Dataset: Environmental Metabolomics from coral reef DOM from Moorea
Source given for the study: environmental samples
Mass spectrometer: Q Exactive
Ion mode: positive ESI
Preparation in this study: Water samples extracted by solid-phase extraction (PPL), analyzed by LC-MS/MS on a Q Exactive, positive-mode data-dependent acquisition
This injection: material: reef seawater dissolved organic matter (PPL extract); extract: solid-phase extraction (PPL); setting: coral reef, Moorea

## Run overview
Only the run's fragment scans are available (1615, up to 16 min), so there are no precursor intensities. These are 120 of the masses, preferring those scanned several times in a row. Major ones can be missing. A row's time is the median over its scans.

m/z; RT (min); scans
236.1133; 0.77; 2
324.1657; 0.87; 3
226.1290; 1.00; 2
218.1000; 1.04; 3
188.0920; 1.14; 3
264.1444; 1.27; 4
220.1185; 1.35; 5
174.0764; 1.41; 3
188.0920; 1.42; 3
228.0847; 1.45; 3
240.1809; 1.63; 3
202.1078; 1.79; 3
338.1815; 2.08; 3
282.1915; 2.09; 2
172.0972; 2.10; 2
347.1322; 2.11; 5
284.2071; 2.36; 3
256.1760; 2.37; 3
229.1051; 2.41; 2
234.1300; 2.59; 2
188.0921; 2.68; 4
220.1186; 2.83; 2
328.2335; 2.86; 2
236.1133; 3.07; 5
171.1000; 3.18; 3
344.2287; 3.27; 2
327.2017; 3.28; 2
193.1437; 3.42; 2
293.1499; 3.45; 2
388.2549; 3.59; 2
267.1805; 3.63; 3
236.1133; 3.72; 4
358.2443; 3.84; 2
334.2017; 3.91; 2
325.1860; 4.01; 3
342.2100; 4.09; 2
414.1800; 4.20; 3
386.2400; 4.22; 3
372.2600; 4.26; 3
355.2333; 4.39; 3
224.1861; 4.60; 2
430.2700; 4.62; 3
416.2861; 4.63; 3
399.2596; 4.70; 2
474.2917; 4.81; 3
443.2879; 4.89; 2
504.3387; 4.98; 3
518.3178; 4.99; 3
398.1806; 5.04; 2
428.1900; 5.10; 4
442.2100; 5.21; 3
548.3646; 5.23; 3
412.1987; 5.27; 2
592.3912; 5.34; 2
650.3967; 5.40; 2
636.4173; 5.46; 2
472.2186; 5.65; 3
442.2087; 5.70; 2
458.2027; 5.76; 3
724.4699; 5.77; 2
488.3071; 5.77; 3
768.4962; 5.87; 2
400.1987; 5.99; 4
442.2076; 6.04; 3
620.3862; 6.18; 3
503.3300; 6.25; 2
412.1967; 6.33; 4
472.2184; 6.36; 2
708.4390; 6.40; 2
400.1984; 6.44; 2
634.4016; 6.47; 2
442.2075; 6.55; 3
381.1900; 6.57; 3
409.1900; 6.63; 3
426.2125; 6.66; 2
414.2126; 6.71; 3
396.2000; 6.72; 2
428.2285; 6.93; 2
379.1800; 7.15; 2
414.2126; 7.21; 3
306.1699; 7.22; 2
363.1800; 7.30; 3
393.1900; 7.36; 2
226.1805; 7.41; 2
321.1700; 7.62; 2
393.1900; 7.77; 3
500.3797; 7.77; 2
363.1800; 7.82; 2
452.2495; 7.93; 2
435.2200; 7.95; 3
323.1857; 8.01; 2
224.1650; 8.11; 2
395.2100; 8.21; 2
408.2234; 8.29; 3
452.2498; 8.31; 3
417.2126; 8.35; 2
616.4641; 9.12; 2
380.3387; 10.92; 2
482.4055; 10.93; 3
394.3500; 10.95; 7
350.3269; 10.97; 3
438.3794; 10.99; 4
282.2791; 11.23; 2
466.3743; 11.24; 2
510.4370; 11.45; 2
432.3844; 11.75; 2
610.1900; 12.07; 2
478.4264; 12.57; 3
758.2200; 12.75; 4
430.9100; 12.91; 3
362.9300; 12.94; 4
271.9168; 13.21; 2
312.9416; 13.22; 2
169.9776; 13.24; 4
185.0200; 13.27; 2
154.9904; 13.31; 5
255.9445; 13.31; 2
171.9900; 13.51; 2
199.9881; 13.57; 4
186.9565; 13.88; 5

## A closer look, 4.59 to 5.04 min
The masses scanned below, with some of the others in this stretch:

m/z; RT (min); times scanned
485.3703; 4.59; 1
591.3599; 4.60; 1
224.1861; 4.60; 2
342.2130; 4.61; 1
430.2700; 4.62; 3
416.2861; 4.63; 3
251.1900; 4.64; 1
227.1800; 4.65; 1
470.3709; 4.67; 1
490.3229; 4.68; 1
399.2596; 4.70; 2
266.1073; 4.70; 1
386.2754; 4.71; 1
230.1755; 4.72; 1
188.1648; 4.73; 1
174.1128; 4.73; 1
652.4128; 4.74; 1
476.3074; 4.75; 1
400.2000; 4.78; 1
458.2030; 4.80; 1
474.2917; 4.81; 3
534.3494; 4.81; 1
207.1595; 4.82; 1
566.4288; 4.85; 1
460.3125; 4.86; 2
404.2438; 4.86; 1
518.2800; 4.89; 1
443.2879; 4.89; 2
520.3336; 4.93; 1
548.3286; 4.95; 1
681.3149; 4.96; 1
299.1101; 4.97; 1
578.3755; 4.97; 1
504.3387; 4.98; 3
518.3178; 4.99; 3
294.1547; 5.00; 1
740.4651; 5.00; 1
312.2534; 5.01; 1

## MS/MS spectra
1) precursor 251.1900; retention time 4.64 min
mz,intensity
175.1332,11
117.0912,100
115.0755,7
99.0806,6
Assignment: No confident match or formula.

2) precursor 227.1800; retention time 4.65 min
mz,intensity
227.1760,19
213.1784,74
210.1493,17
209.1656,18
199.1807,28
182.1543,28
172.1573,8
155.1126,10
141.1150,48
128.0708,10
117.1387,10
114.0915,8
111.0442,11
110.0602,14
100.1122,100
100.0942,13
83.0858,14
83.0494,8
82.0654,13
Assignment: By mass alone: 83.0858 C6H11+.

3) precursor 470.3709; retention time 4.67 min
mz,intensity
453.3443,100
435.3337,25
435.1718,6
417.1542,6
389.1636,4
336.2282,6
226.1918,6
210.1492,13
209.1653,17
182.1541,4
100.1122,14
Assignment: Tentatively O=C1CCCCC(=O)NCCCCCCNC(=O)CCCCC(=O)NCCCCCCN1 (C24H44N4O4, [M+NH4]+). Confidence 0.65. Class: Lactams.
Annotated peaks: 453.3443 C24H45N4O4+ (loss of NH3); 435.3337 C24H43N4O3+ (loss of H2O + NH3); 226.1918 C12H24N3O+; 210.1492 C12H20NO2+; 209.1653 C12H21N2O+; 182.1541 C11H20NO+; 100.1122 C6H14N+
Possible structures for C24H44N4O4 [M+NH4]+ (probability): O=C1CCCCC(=O)NCCCCCCNC(=O)CCCCC(=O)NCCCCCCN1: 65%; other: 35%

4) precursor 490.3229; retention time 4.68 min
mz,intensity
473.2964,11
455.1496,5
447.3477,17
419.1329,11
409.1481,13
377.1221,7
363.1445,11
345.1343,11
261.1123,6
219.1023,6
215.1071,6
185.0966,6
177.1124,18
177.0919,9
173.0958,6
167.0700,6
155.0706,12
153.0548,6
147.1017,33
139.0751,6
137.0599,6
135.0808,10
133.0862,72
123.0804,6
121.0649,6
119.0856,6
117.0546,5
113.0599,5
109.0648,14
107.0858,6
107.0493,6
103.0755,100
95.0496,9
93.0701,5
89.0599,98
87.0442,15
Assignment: [M+NH4]+ of C21H44O11, probably COCCOCCOCCOCCOCCOCCOCCOCCOCCOCCO. Confidence 0.70.
Annotated peaks: 473.2964 C21H45O11+ (loss of NH3); 261.1123 C15H17O4+; 219.1023 C13H15O3+; 215.1071 C14H15O2+; 185.0966 C13H13O+; 177.1124 C8H17O4+; 177.0919 C11H13O2+; 173.0958 C12H13O+; 167.0700 C9H11O3+; 155.0706 C8H11O3+; 153.0548 C8H9O3+; 147.1017 C7H15O3+ (piece *CCOCCOCCOC); 139.0751 C8H11O2+; 137.0599 C8H9O2+; 135.0808 C9H11O+; 133.0862 C6H13O3+; 123.0804 C8H11O+; 121.0649 C8H9O+; 119.0856 C9H11+; 117.0546 C5H9O3+; 113.0599 C6H9O2+; 109.0648 C7H9O+; 107.0858 C8H11+; 107.0493 C7H7O+; 103.0755 C5H11O2+ (piece *CCOCCOC); 95.0496 C6H7O+; 93.0701 C7H9+; 89.0599 C4H9O2+; 87.0442 C4H7O2+
Possible structures for C21H44O11 [M+NH4]+ (probability): COCCOCCOCCOCCOCCOCCOCCOCCOCCOCCO: 70%; other: 30%

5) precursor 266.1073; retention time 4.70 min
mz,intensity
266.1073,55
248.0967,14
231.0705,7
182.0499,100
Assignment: [M+H]+ of C11H15N5OS, probably CSc1nc(NCC=C(C)CO)c2[nH]cnc2n1. Confidence 0.80. Class: Imidazopyrimidines.
Annotated peaks: 266.1073 C11H16N5OS+ (precursor); 248.0967 C11H14N5S+ (loss of H2O); 231.0705 C11H11N4S+ (loss of H2O + NH3); 182.0499 C6H8N5S+ (piece *Nc1nc(SC)nc2nc[nH]c12)
Possible structures for C11H15N5OS [M+H]+ (probability): CSc1nc(NCC=C(C)CO)c2[nH]cnc2n1: 80%; other: 20%

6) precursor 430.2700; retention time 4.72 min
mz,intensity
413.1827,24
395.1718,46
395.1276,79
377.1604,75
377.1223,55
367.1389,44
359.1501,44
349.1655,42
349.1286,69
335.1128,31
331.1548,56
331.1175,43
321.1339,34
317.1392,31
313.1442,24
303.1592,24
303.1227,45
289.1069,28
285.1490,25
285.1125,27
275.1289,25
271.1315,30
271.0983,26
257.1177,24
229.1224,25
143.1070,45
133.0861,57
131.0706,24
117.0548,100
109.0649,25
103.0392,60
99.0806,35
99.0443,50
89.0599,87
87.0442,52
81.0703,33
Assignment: By mass alone: 143.1070 C8H15O2+, 133.0861 C6H13O3+, 131.0706 C6H11O3+, 117.0548 C5H9O3+, 109.0649 C7H9O+, 103.0392 C4H7O3+, 99.0806 C6H11O+, 99.0443 C5H7O2+, 89.0599 C4H9O2+, 87.0442 C4H7O2+, 81.0703 C6H9+. Often a marker: 133.0861 (polyethylene glycol unit), 89.0599 (polyethylene glycol unit); isomers are possible.

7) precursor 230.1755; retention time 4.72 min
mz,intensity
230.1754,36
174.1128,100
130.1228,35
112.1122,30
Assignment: [M+H]+ of C12H23NO3, probably Icaridin, CCC(C)OC(=O)N1CCCCC1CCO. Confidence 0.81.
Annotated peaks: 230.1754 C12H24NO3+ (precursor); 174.1128 C8H16NO3+ (piece *OC(=O)N1CCCCC1CCO); 130.1228 C7H16NO+ (piece *N1CCCCC1CCO); 112.1122 C7H14N+ (loss of C5H10O3)
Possible structures for C12H23NO3 [M+H]+ (probability): Icaridin, CCC(C)OC(=O)N1CCCCC1CCO: 81%; other: 19%

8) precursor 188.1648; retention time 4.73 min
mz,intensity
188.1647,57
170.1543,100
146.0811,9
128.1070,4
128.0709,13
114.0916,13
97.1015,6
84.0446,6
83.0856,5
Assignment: C10H22NO2+; most likely C10H21NO2 as [M+H]+. No structure assigned. Confidence 0.80.
Annotated peaks: 188.1647 C10H22NO2+ (precursor); 170.1543 C10H20NO+ (loss of H2O); 128.1070 C7H14NO+ (loss of C3H8O); 114.0916 C6H12NO+ (loss of C4H10O); 97.1015 C7H13+ (loss of C3H9NO2); 84.0446 C4H6NO+; 83.0856 C6H11+ (loss of C4H11NO2)

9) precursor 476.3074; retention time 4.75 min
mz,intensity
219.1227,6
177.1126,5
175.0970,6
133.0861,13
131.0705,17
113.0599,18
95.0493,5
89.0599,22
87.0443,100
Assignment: [M+NH4]+ of C20H42O11, probably decaethylene glycol, OCCOCCOCCOCCOCCOCCOCCOCCOCCOCCO. Confidence 0.73. Class: Organooxygen compounds.
Annotated peaks: 219.1227 C10H19O5+; 177.1126 C8H17O4+ (piece *CCOCCOCCOCCO); 175.0970 C8H15O4+; 133.0861 C6H13O3+ (piece *CCOCCOCCO); 131.0705 C6H11O3+; 113.0599 C6H9O2+; 95.0493 C6H7O+; 89.0599 C4H9O2+ (piece *CCOCCO); 87.0443 C4H7O2+
Possible structures for C20H42O11 [M+NH4]+ (probability): decaethylene glycol, OCCOCCOCCOCCOCCOCCOCCOCCOCCOCCO: 73%; COC(COCCOCCOCCOCCOCCOCCOCCOCCO)OC: 3%; other: 24%

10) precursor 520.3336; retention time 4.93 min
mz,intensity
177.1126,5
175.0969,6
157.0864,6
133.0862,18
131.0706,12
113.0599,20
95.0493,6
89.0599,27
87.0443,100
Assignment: [M+NH4]+ of C22H46O12, probably undecaethylene glycol, OCCOCCOCCOCCOCCOCCOCCOCCOCCOCCOCCO. Confidence 0.71.
Annotated peaks: 177.1126 C8H17O4+ (piece *CCOCCOCCOCCO); 175.0969 C8H15O4+; 157.0864 C8H13O3+; 133.0862 C6H13O3+ (piece *CCOCCOCCO); 131.0706 C6H11O3+; 113.0599 C6H9O2+; 95.0493 C6H7O+; 89.0599 C4H9O2+ (piece *CCOCCO); 87.0443 C4H7O2+
Possible structures for C22H46O12 [M+NH4]+ (probability): undecaethylene glycol, OCCOCCOCCOCCOCCOCCOCCOCCOCCOCCOCCO: 71%; other: 29%

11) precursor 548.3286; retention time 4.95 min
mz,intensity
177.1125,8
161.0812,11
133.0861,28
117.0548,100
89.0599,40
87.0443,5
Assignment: [M+NH4]+ of C23H46O13, probably COC(=O)COCCOCCOCCOCCOCCOCCOCCOCCOCCOCCO. Confidence 0.73.
Annotated peaks: 177.1125 C8H17O4+ (piece *CCOCCOCCOCCO); 161.0812 C7H13O4+; 133.0861 C6H13O3+ (piece *CCOCCOCCO); 117.0548 C5H9O3+; 89.0599 C4H9O2+ (piece *CCOCCO); 87.0443 C4H7O2+
Possible structures for C23H46O13 [M+NH4]+ (probability): COC(=O)COCCOCCOCCOCCOCCOCCOCCOCCOCCOCCO: 73%; O=C(O)CCOCCOCCOCCOCCOCCOCCOCCOCCOCCOCCO: 4%; other: 23%

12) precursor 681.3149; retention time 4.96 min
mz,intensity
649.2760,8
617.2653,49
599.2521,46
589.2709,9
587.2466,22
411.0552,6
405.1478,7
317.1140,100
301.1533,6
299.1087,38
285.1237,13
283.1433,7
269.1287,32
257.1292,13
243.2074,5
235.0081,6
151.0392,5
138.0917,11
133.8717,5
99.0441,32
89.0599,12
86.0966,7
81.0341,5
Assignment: C35H45N4O10+; most likely C35H44N4O10 as [M+H]+. No structure assigned. A better scan would help confirm this. Confidence 0.72.
Annotated peaks: 587.2466 C29H37N3O10+•; 317.1140 C16H17N2O5+; 299.1087 C9H19N2O9+; 285.1237 C16H17N2O3+; 269.1287 C16H17N2O2+; 257.1292 C15H17N2O2+; 243.2074 C13H27N2O2+; 235.0081 C7H7O9+; 151.0392 C8H7O3+; 138.0917 C8H12NO+; 99.0441 C5H7O2+; 86.0966 C5H12N+; 81.0341 C5H5O+

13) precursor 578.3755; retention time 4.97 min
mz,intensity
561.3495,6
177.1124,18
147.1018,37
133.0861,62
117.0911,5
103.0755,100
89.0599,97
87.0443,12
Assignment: [M+NH4]+ of C25H52O13, probably COCCOCCOCCOCCOCCOCCOCCOCCOCCOCCOCCOCCO. Confidence 0.70.
Annotated peaks: 561.3495 C25H53O13+ (loss of NH3); 177.1124 C8H17O4+; 147.1018 C7H15O3+ (piece *CCOCCOCCOC); 133.0861 C6H13O3+; 117.0911 C6H13O2+; 103.0755 C5H11O2+ (piece *CCOCCOC); 89.0599 C4H9O2+; 87.0443 C4H7O2+
Possible structures for C25H52O13 [M+NH4]+ (probability): COCCOCCOCCOCCOCCOCCOCCOCCOCCOCCOCCOCCO: 70%; other: 30%

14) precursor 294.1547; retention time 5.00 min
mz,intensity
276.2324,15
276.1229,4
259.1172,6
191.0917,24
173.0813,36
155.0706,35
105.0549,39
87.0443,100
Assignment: Tentatively 3R-[3R-(3R-Hydroxybutyryloxy)-butyryloxy)buteric acid, CC(O)CC(=O)OC(C)CC(=O)OC(C)CC(=O)O (C12H20O7, [M+NH4]+). Confidence 0.69. Class: Carboxylic acids and derivatives.
Annotated peaks: 259.1172 C12H19O6+ (loss of H2O + NH3); 191.0917 C8H15O5+ (loss of C4H9NO2); 173.0813 C8H13O4+ (loss of C4H11NO3); 155.0706 C8H11O3+; 105.0549 C4H9O3+ (loss of C8H15NO4); 87.0443 C4H7O2+
Possible structures for C12H20O7 [M+NH4]+ (probability): 3R-[3R-(3R-Hydroxybutyryloxy)-butyryloxy)buteric acid, CC(O)CC(=O)OC(C)CC(=O)OC(C)CC(=O)O: 69%; other: 31%

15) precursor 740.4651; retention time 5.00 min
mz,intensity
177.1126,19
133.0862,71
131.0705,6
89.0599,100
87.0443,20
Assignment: [M+NH4]+ of C32H66O17, probably HO-PEG16-OH, OCCOCCOCCOCCOCCOCCOCCOCCOCCOCCOCCOCCOCCOCCOCCOCCO. Confidence 0.84. Class: Organooxygen compounds.
Annotated peaks: 177.1126 C8H17O4+ (piece *CCOCCOCCOCCO); 133.0862 C6H13O3+ (piece *CCOCCOCCO); 131.0705 C6H11O3+; 89.0599 C4H9O2+ (piece *CCOCCO); 87.0443 C4H7O2+
Possible structures for C32H66O17 [M+NH4]+ (probability): HO-PEG16-OH, OCCOCCOCCOCCOCCOCCOCCOCCOCCOCCOCCOCCOCCOCCOCCOCCO: 84%; other: 16%

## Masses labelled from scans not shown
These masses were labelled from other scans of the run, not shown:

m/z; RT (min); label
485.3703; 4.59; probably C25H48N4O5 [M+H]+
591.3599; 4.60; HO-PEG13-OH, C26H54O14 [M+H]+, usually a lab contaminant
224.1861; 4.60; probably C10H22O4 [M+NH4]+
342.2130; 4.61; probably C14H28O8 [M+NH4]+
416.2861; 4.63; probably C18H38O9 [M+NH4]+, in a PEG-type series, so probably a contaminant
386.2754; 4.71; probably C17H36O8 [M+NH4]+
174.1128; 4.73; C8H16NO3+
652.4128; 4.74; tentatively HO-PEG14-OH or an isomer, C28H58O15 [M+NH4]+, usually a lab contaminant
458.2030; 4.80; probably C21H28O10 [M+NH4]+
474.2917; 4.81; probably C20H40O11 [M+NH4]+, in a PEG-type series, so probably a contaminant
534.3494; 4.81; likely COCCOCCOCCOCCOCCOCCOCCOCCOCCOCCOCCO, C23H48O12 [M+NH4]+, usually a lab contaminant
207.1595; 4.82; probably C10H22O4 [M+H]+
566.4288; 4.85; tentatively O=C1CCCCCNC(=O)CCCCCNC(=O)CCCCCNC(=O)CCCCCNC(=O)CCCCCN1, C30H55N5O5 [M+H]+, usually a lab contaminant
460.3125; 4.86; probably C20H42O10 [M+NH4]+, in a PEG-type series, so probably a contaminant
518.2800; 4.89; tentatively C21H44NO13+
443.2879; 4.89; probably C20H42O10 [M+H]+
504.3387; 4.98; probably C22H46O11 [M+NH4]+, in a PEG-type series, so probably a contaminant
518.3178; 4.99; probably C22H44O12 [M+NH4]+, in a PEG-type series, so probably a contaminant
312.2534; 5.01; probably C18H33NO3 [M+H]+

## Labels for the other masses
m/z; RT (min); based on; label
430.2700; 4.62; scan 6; unknown
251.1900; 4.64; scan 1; unknown
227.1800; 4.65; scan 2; unknown
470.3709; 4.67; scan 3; tentatively O=C1CCCCC(=O)NCCCCCCNC(=O)CCCCC(=O)NCCCCCCN1, C24H44N4O4 [M+NH4]+, usually a lab contaminant
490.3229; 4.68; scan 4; likely COCCOCCOCCOCCOCCOCCOCCOCCOCCOCCO, C21H44O11 [M+NH4]+, usually a lab contaminant
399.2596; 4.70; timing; probably [M+H]+ of the molecule that gives 416.2861 (C18H38O9), in a PEG-type series, so probably a contaminant
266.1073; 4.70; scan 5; likely CSc1nc(NCC=C(C)CO)c2[nH]cnc2n1, C11H15N5OS [M+H]+
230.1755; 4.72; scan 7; likely Icaridin, C12H23NO3 [M+H]+
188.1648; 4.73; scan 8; probably C10H21NO2 [M+H]+
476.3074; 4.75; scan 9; likely decaethylene glycol, C20H42O11 [M+NH4]+, usually a lab contaminant
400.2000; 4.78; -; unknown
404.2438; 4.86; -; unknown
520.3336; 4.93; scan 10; likely undecaethylene glycol, C22H46O12 [M+NH4]+, usually a lab contaminant
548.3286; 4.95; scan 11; likely COC(=O)COCCOCCOCCOCCOCCOCCOCCOCCOCCOCCO, C23H46O13 [M+NH4]+, usually a lab contaminant
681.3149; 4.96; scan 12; probably C35H44N4O10 [M+H]+
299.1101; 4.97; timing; probably [M+Na]+ of the molecule that gives 294.1547 (C12H20O7)
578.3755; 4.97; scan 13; likely COCCOCCOCCOCCOCCOCCOCCOCCOCCOCCOCCOCCO, C25H52O13 [M+NH4]+, usually a lab contaminant
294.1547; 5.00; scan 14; tentatively 3R-[3R-(3R-Hydroxybutyryloxy)-butyryloxy)buteric acid, C12H20O7 [M+NH4]+
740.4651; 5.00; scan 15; likely HO-PEG16-OH, C32H66O17 [M+NH4]+, usually a lab contaminant

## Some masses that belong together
- At 4.63 min, 2 masses probably come from one molecule, C18H38O9, in a PEG-type series, so probably a contaminant: 416.2861 [M+NH4]+ and 399.2596 [M+H]+.
- At 5.00 min, 2 masses probably come from one molecule, tentatively 3R-[3R-(3R-Hydroxybutyryloxy)-butyryloxy)buteric acid (C12H20O7): 294.1547 [M+NH4]+ and 299.1101 [M+Na]+.